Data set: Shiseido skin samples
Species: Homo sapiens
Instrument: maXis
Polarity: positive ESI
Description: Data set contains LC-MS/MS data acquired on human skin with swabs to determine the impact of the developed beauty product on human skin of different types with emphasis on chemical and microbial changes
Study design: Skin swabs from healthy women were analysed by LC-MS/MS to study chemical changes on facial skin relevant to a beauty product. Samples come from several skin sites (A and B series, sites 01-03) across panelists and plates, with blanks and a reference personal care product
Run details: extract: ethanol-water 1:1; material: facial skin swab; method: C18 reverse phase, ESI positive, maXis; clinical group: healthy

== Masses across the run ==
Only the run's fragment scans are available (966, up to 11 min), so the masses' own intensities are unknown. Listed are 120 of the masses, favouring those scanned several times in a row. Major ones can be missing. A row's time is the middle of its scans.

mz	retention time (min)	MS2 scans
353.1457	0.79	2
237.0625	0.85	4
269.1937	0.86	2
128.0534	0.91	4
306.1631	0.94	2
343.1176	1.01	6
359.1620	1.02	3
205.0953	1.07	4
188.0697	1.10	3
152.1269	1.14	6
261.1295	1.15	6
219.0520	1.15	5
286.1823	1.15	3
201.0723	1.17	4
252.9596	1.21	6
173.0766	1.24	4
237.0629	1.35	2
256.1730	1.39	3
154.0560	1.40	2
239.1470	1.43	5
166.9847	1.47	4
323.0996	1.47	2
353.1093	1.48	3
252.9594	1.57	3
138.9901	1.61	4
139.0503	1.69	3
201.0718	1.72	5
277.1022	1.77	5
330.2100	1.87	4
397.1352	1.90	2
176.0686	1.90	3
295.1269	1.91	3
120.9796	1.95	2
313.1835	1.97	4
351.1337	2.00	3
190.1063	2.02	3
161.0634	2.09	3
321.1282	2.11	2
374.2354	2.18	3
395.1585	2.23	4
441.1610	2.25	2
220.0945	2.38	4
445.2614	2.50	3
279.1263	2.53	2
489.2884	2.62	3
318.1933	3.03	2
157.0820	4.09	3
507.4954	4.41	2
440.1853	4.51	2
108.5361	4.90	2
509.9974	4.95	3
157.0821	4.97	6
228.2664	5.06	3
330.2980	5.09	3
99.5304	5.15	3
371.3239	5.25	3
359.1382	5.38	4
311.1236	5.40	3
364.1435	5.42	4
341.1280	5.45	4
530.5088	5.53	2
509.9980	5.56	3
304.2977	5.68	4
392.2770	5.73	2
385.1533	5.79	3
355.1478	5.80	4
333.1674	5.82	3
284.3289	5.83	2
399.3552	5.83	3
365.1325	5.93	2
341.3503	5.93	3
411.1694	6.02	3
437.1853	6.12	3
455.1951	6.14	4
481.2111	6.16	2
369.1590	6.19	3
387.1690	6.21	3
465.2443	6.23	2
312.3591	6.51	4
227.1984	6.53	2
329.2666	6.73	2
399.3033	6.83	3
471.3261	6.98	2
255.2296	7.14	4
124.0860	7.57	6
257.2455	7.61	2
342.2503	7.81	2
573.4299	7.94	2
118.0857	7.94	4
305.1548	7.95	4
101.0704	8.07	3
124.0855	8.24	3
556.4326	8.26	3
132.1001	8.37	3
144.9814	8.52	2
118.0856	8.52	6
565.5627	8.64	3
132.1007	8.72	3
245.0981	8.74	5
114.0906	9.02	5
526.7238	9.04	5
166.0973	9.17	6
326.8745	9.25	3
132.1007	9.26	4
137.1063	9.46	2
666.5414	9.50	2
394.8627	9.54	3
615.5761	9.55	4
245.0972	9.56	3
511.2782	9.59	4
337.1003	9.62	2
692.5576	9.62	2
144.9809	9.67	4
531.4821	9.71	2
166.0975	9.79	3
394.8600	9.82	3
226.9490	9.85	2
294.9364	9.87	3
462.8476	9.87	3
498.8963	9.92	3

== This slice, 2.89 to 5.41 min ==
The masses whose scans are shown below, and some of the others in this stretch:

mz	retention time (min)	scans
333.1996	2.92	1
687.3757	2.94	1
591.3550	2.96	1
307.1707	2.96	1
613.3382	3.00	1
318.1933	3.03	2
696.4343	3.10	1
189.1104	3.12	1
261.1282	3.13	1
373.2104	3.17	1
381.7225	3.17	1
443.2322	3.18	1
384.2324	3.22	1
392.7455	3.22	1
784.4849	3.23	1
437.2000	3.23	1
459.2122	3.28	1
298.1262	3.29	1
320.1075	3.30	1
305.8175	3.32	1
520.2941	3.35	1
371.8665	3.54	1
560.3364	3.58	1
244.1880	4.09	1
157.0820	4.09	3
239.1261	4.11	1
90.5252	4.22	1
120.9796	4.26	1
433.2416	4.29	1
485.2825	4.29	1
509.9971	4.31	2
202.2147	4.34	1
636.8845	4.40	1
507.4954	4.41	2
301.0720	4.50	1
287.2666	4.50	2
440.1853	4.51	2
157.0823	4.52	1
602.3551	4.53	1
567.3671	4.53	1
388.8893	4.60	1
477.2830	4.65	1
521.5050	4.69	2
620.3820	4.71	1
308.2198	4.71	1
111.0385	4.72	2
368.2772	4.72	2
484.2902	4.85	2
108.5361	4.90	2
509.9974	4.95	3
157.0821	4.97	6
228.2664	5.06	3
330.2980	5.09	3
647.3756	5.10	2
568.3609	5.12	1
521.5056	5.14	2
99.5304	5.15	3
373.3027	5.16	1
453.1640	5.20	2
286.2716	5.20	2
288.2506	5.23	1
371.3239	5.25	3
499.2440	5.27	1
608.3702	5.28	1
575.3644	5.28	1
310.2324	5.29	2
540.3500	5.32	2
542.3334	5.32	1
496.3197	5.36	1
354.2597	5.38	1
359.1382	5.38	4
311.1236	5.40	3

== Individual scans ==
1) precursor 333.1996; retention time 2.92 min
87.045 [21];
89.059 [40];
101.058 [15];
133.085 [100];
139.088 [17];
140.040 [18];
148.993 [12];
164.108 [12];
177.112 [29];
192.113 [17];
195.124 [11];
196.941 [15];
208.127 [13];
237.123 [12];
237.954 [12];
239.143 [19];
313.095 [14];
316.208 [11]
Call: Fragments with one fitting formula: 89.059 C4H9O2+, 87.045 C4H7O2+. Possible markers: 89.059 (polyethylene glycol unit).

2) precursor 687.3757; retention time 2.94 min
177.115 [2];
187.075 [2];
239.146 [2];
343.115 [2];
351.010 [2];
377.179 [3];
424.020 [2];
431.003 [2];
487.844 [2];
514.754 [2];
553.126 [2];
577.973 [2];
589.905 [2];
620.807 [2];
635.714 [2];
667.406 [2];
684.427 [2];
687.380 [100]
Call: Ion formula probably C29H60NaO16+. This ion alone may not settle the call.

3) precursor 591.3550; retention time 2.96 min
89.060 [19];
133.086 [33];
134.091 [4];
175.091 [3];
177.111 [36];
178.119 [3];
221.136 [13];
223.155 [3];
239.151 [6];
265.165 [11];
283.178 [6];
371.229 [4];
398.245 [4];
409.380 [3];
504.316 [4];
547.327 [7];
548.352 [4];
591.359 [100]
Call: Likely HO-PEG13-OH, OCCOCCOCCOCCOCCOCCOCCOCCOCCOCCOCCOCCOCCO (C26H54O14, [M+H]+). Estimated probability 0.85. Likely class: Organooxygen compounds.
Candidates for C26H54O14 [M+H]+, with the chance of each:
- HO-PEG13-OH, OCCOCCOCCOCCOCCOCCOCCOCCOCCOCCOCCOCCOCCO, p=85%
- other, p=15%
Fragment ions:
- 89.060 C4H9O2+ (*CCOCCO)
- 133.086 C6H13O3+ (*CCOCCOCCO)
- 177.111 C8H17O4+ (*CCOCCOCCOCCO)
- 223.155 C10H23O5+ (*CCOCCOCCOCCOCCO)
- 239.151 C10H23O6+ (*OCCOCCOCCOCCOCCO)
- 265.165 C12H25O6+ (*CCOCCOCCOCCOCCOCCO)
- 283.178 C12H27O7+ (*OCCOCCOCCOCCOCCOCCO)
- 371.229 C16H35O9+ (*OCCOCCOCCOCCOCCOCCOCCOCCO)
- 547.327 C24H51O13+ loss of C2H4O
- 591.359 precursor

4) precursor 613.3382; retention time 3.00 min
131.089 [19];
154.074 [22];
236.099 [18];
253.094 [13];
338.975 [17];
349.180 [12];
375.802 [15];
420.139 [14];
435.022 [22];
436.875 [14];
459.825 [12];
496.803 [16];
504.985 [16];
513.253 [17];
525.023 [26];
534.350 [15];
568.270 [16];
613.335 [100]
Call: Appears at about the same time as scan 3, and together they fit one molecule, C26H54O14, as [M+H]+ there and [M+Na]+ here. That would make the ion C26H54NaO14+.

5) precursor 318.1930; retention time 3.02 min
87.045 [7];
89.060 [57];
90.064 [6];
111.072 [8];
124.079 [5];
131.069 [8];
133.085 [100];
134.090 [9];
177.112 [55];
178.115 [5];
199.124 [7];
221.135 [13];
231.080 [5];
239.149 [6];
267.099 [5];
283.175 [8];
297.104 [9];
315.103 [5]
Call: Fragments with one fitting formula: 89.060 C4H9O2+, 87.045 C4H7O2+. Possible markers: 89.060 (polyethylene glycol unit).

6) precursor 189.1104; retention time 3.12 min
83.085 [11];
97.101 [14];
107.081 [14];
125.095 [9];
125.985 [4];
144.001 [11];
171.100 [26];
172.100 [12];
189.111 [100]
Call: Ion formula probably C9H17O4+. A better scan would help confirm this.

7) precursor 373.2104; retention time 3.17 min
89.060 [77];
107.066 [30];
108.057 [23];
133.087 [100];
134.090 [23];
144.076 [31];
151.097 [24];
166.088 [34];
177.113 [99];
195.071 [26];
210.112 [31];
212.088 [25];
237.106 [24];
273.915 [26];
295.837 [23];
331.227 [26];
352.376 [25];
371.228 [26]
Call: Ion formula probably C15H33O10+. A better scan would help confirm this. Much of the strong signal is not assigned to this ion.

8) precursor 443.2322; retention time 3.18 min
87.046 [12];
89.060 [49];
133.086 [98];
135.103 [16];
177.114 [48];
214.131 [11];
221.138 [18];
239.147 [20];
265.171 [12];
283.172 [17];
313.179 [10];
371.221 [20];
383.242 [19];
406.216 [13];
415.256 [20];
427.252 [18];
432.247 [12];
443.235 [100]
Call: Fragments with one fitting formula: 89.060 C4H9O2+, 87.046 C4H7O2+. Possible markers: 89.060 (polyethylene glycol unit).

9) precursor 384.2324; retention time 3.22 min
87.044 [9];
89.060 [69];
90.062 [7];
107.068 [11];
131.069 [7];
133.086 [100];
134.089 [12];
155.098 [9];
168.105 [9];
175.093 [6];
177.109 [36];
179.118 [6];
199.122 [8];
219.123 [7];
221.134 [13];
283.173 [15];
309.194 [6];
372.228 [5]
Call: Fragments with one fitting formula: 89.060 C4H9O2+, 87.044 C4H7O2+. Possible markers: 89.060 (polyethylene glycol unit).

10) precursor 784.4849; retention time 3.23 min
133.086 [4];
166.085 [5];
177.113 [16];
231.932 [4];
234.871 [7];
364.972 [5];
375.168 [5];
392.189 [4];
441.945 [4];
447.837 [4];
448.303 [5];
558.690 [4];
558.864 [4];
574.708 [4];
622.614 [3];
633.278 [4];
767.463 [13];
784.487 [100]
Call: Ion formula probably C34H74NO18+. A better scan would help confirm this.

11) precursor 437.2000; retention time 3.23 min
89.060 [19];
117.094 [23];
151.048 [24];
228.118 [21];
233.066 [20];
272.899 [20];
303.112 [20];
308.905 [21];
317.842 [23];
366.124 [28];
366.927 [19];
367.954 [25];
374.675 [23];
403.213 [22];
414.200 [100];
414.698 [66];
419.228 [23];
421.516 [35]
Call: Neutral losses: H2S to 403.213. Fragments with one fitting formula: 89.060 C4H9O2+. Possible markers: 89.060 (polyethylene glycol unit).

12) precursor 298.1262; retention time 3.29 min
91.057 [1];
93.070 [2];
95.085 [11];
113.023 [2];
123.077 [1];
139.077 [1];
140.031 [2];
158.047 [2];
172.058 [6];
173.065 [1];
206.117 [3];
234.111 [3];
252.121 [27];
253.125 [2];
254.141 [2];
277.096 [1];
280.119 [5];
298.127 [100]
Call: Ion formula probably C14H20NO6+. Estimated probability 0.51.
Fragment ions:
- 93.070 C7H9+
- 95.085 C7H11+
- 113.023 C5H5O3+
- 139.077 C8H11O2+
- 206.117 C12H16NO2+ loss of C2H4O4
- 234.111 C13H16NO3+ loss of CH2O2 + H2O
- 252.121 C13H18NO4+ loss of CH2O2
- 254.141 C13H20NO4+ loss of CO2
- 280.119 C14H18NO5+ loss of H2O
- 298.127 precursor

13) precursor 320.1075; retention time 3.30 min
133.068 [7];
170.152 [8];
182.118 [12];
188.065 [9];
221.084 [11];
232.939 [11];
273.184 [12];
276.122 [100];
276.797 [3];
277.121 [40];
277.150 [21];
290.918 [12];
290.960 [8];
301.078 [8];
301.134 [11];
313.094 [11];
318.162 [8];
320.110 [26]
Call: Ion formula probably C14H19NNaO6+. A better scan would help confirm this.

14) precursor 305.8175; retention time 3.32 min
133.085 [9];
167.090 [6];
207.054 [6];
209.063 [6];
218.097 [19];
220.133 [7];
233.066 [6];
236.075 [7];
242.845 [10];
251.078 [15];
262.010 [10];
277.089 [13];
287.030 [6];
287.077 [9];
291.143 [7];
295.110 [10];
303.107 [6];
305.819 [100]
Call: Unassigned.

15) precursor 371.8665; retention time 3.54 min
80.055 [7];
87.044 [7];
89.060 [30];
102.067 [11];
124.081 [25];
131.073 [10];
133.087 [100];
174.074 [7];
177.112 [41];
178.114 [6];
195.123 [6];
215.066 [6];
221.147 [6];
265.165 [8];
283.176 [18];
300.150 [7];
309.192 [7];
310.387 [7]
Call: Fragments with one fitting formula: 89.060 C4H9O2+, 87.044 C4H7O2+. Possible markers: 89.060 (polyethylene glycol unit).

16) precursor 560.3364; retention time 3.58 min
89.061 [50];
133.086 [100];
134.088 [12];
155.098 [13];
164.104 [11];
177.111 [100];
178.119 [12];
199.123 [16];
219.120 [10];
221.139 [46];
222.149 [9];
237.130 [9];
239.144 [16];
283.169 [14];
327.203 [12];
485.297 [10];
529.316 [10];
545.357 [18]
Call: Formula candidates: C28H51NO8P+, score 0.18. Fragments with one fitting formula: 89.061 C4H9O2+. Possible markers: 89.061 (polyethylene glycol unit).

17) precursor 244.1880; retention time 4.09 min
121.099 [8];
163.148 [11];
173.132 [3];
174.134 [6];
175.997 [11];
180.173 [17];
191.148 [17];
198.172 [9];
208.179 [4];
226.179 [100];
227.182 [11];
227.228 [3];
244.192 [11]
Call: C13H26NO3+; most likely C13H25NO3 as [M+H]+. No structure assigned. A better scan would help confirm this. Estimated probability 0.90.
Fragment ions:
- 163.148 C12H19+
- 180.173 C12H22N+ loss of CH2O2 + H2O
- 226.179 C13H24NO2+ loss of H2O
- 244.192 precursor

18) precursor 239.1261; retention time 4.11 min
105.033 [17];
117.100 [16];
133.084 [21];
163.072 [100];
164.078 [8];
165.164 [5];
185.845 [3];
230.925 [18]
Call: Ion formula C13H19O4+; adduct and structure open. A better scan would help confirm this. Much of the strong signal is not assigned to this ion.

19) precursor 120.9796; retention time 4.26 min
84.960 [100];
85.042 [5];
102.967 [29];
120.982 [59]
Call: Reads as calcium adduct ion (CaCH5O4+). A better scan would help confirm this. Estimated probability 0.80.

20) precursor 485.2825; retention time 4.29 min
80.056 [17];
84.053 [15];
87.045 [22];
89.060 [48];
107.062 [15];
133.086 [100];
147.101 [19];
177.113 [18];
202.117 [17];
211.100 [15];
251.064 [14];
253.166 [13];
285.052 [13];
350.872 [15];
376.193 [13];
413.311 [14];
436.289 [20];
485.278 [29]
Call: Fragments with one fitting formula: 89.060 C4H9O2+, 87.045 C4H7O2+. Possible markers: 89.060 (polyethylene glycol unit).

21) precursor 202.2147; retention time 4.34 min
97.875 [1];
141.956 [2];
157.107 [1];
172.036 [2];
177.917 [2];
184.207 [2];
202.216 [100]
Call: Ion formula probably C12H28NO+. A better scan would help confirm this.

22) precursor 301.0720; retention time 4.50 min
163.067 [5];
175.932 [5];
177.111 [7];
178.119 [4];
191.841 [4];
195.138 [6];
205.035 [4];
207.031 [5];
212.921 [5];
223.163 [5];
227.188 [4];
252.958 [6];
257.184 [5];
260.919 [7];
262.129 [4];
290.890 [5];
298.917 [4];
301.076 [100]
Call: Ion formula probably C18H15NaOP+. This ion alone may not settle the call.

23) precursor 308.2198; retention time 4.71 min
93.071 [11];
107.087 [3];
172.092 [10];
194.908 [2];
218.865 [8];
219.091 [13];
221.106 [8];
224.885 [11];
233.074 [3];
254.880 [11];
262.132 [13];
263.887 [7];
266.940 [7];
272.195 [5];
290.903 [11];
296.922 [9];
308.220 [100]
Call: Fragments with one fitting formula: 107.087 C8H11+, 93.071 C7H9+.

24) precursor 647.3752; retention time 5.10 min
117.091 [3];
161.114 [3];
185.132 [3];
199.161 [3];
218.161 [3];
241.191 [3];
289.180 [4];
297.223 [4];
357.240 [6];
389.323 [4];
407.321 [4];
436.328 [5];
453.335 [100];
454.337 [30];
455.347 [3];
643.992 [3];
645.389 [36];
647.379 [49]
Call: C36H55O10+; most likely C36H54O10 as [M+H]+. No structure assigned. Estimated probability 0.78.
Candidates for C36H54O10 [M+H]+, with the chance of each:
- CC1(C(=O)O)CCC2(C)CCC3(C)C(=CC(=O)C4C5(C)CCC(OC6OC(C(=O)O)C(O)C(O)C6O)C(C)(C)C5CCC43C)C2C1, p=19%
- other, p=81%
Fragment ions:
- 357.240 C23H33O3+
- 453.335 C30H45O3+
- 647.379 precursor

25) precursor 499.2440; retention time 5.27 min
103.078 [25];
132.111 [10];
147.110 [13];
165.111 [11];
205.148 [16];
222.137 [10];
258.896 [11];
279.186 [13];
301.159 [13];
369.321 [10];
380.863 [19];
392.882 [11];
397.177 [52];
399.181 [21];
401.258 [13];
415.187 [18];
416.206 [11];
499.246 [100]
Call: Ion formula probably C27H37FNaO6+. This ion alone may not settle the call.

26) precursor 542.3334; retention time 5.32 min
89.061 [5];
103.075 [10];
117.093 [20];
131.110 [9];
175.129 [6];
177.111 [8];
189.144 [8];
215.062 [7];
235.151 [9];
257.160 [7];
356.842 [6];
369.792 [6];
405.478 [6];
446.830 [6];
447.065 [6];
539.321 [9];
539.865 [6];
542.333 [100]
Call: Fragments with one fitting formula: 89.061 C4H9O2+. Possible markers: 89.061 (polyethylene glycol unit).

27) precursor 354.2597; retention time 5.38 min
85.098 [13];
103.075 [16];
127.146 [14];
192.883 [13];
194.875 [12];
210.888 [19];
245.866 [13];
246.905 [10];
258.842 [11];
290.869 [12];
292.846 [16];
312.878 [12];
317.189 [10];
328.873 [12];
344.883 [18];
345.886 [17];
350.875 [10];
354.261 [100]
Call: Ion formula C18H37NNaO4+; adduct and structure open. This ion alone may not settle the call. Much of the strong signal is not assigned to this ion.

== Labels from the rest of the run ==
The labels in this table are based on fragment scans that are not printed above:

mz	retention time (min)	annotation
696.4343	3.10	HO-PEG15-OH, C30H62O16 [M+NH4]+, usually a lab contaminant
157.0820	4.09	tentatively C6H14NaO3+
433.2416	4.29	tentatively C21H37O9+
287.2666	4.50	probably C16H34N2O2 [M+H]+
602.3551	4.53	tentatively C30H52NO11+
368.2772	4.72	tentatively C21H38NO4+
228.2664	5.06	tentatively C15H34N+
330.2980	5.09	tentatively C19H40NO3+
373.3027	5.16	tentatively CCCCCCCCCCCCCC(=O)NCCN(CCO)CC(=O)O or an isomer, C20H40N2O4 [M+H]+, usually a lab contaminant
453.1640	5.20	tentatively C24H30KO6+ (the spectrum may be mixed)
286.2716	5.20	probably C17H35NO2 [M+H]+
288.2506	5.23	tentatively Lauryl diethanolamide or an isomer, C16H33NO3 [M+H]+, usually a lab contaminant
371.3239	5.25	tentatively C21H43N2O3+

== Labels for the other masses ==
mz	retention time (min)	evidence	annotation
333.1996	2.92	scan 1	unknown
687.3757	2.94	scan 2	tentatively C29H60NaO16+
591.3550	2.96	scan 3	likely HO-PEG13-OH, C26H54O14 [M+H]+, usually a lab contaminant
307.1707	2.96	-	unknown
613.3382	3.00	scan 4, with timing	probably [M+Na]+ of the molecule that gives 591.3550 (likely HO-PEG13-OH), usually a lab contaminant
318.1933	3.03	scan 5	unknown
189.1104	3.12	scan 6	tentatively C9H17O4+
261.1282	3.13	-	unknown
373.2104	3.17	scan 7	tentatively C15H33O10+ (the spectrum may be mixed)
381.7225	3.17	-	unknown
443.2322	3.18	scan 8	unknown
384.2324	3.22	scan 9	unknown
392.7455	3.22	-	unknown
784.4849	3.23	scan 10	tentatively C34H74NO18+
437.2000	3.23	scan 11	unknown
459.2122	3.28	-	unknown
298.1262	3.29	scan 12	tentatively C14H20NO6+
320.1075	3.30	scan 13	tentatively C14H19NNaO6+
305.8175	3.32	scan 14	unknown
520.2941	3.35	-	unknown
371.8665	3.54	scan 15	unknown
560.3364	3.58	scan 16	unknown
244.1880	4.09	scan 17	probably C13H25NO3 [M+H]+
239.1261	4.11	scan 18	probably C13H19O4+ (the spectrum may be mixed)
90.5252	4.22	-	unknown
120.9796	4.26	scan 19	probably a calcium adduct ion
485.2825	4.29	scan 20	unknown
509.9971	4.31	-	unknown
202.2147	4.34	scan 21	tentatively C12H28NO+
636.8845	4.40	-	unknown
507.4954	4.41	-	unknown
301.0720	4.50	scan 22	tentatively C18H15NaOP+
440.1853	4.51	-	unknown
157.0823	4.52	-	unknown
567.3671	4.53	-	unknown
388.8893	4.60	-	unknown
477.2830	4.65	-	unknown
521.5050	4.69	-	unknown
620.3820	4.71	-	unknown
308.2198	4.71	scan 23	unknown
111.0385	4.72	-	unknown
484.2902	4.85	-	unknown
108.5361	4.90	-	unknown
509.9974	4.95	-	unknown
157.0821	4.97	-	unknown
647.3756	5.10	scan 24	probably C36H54O10 [M+H]+
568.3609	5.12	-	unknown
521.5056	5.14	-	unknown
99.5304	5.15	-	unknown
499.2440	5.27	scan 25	tentatively C27H37FNaO6+
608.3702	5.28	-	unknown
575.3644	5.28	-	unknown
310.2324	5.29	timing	probably [M+Na]+ of the molecule that gives 288.2506 (tentatively Lauryl diethanolamide or an isomer), usually a lab contaminant
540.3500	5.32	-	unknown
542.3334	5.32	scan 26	unknown
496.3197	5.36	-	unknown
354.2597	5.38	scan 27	probably C18H37NNaO4+ (the spectrum may be mixed)
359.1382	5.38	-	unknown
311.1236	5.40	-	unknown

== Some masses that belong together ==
- At 2.96 min, 2 masses probably come from one molecule, likely HO-PEG13-OH (C26H54O14), usually a lab contaminant: 591.3550 [M+H]+ and 613.3382 [M+Na]+.
- At 5.23 min, 2 masses probably come from one molecule, tentatively Lauryl diethanolamide or an isomer (C16H33NO3), usually a lab contaminant: 288.2506 [M+H]+ and 310.2324 [M+Na]+.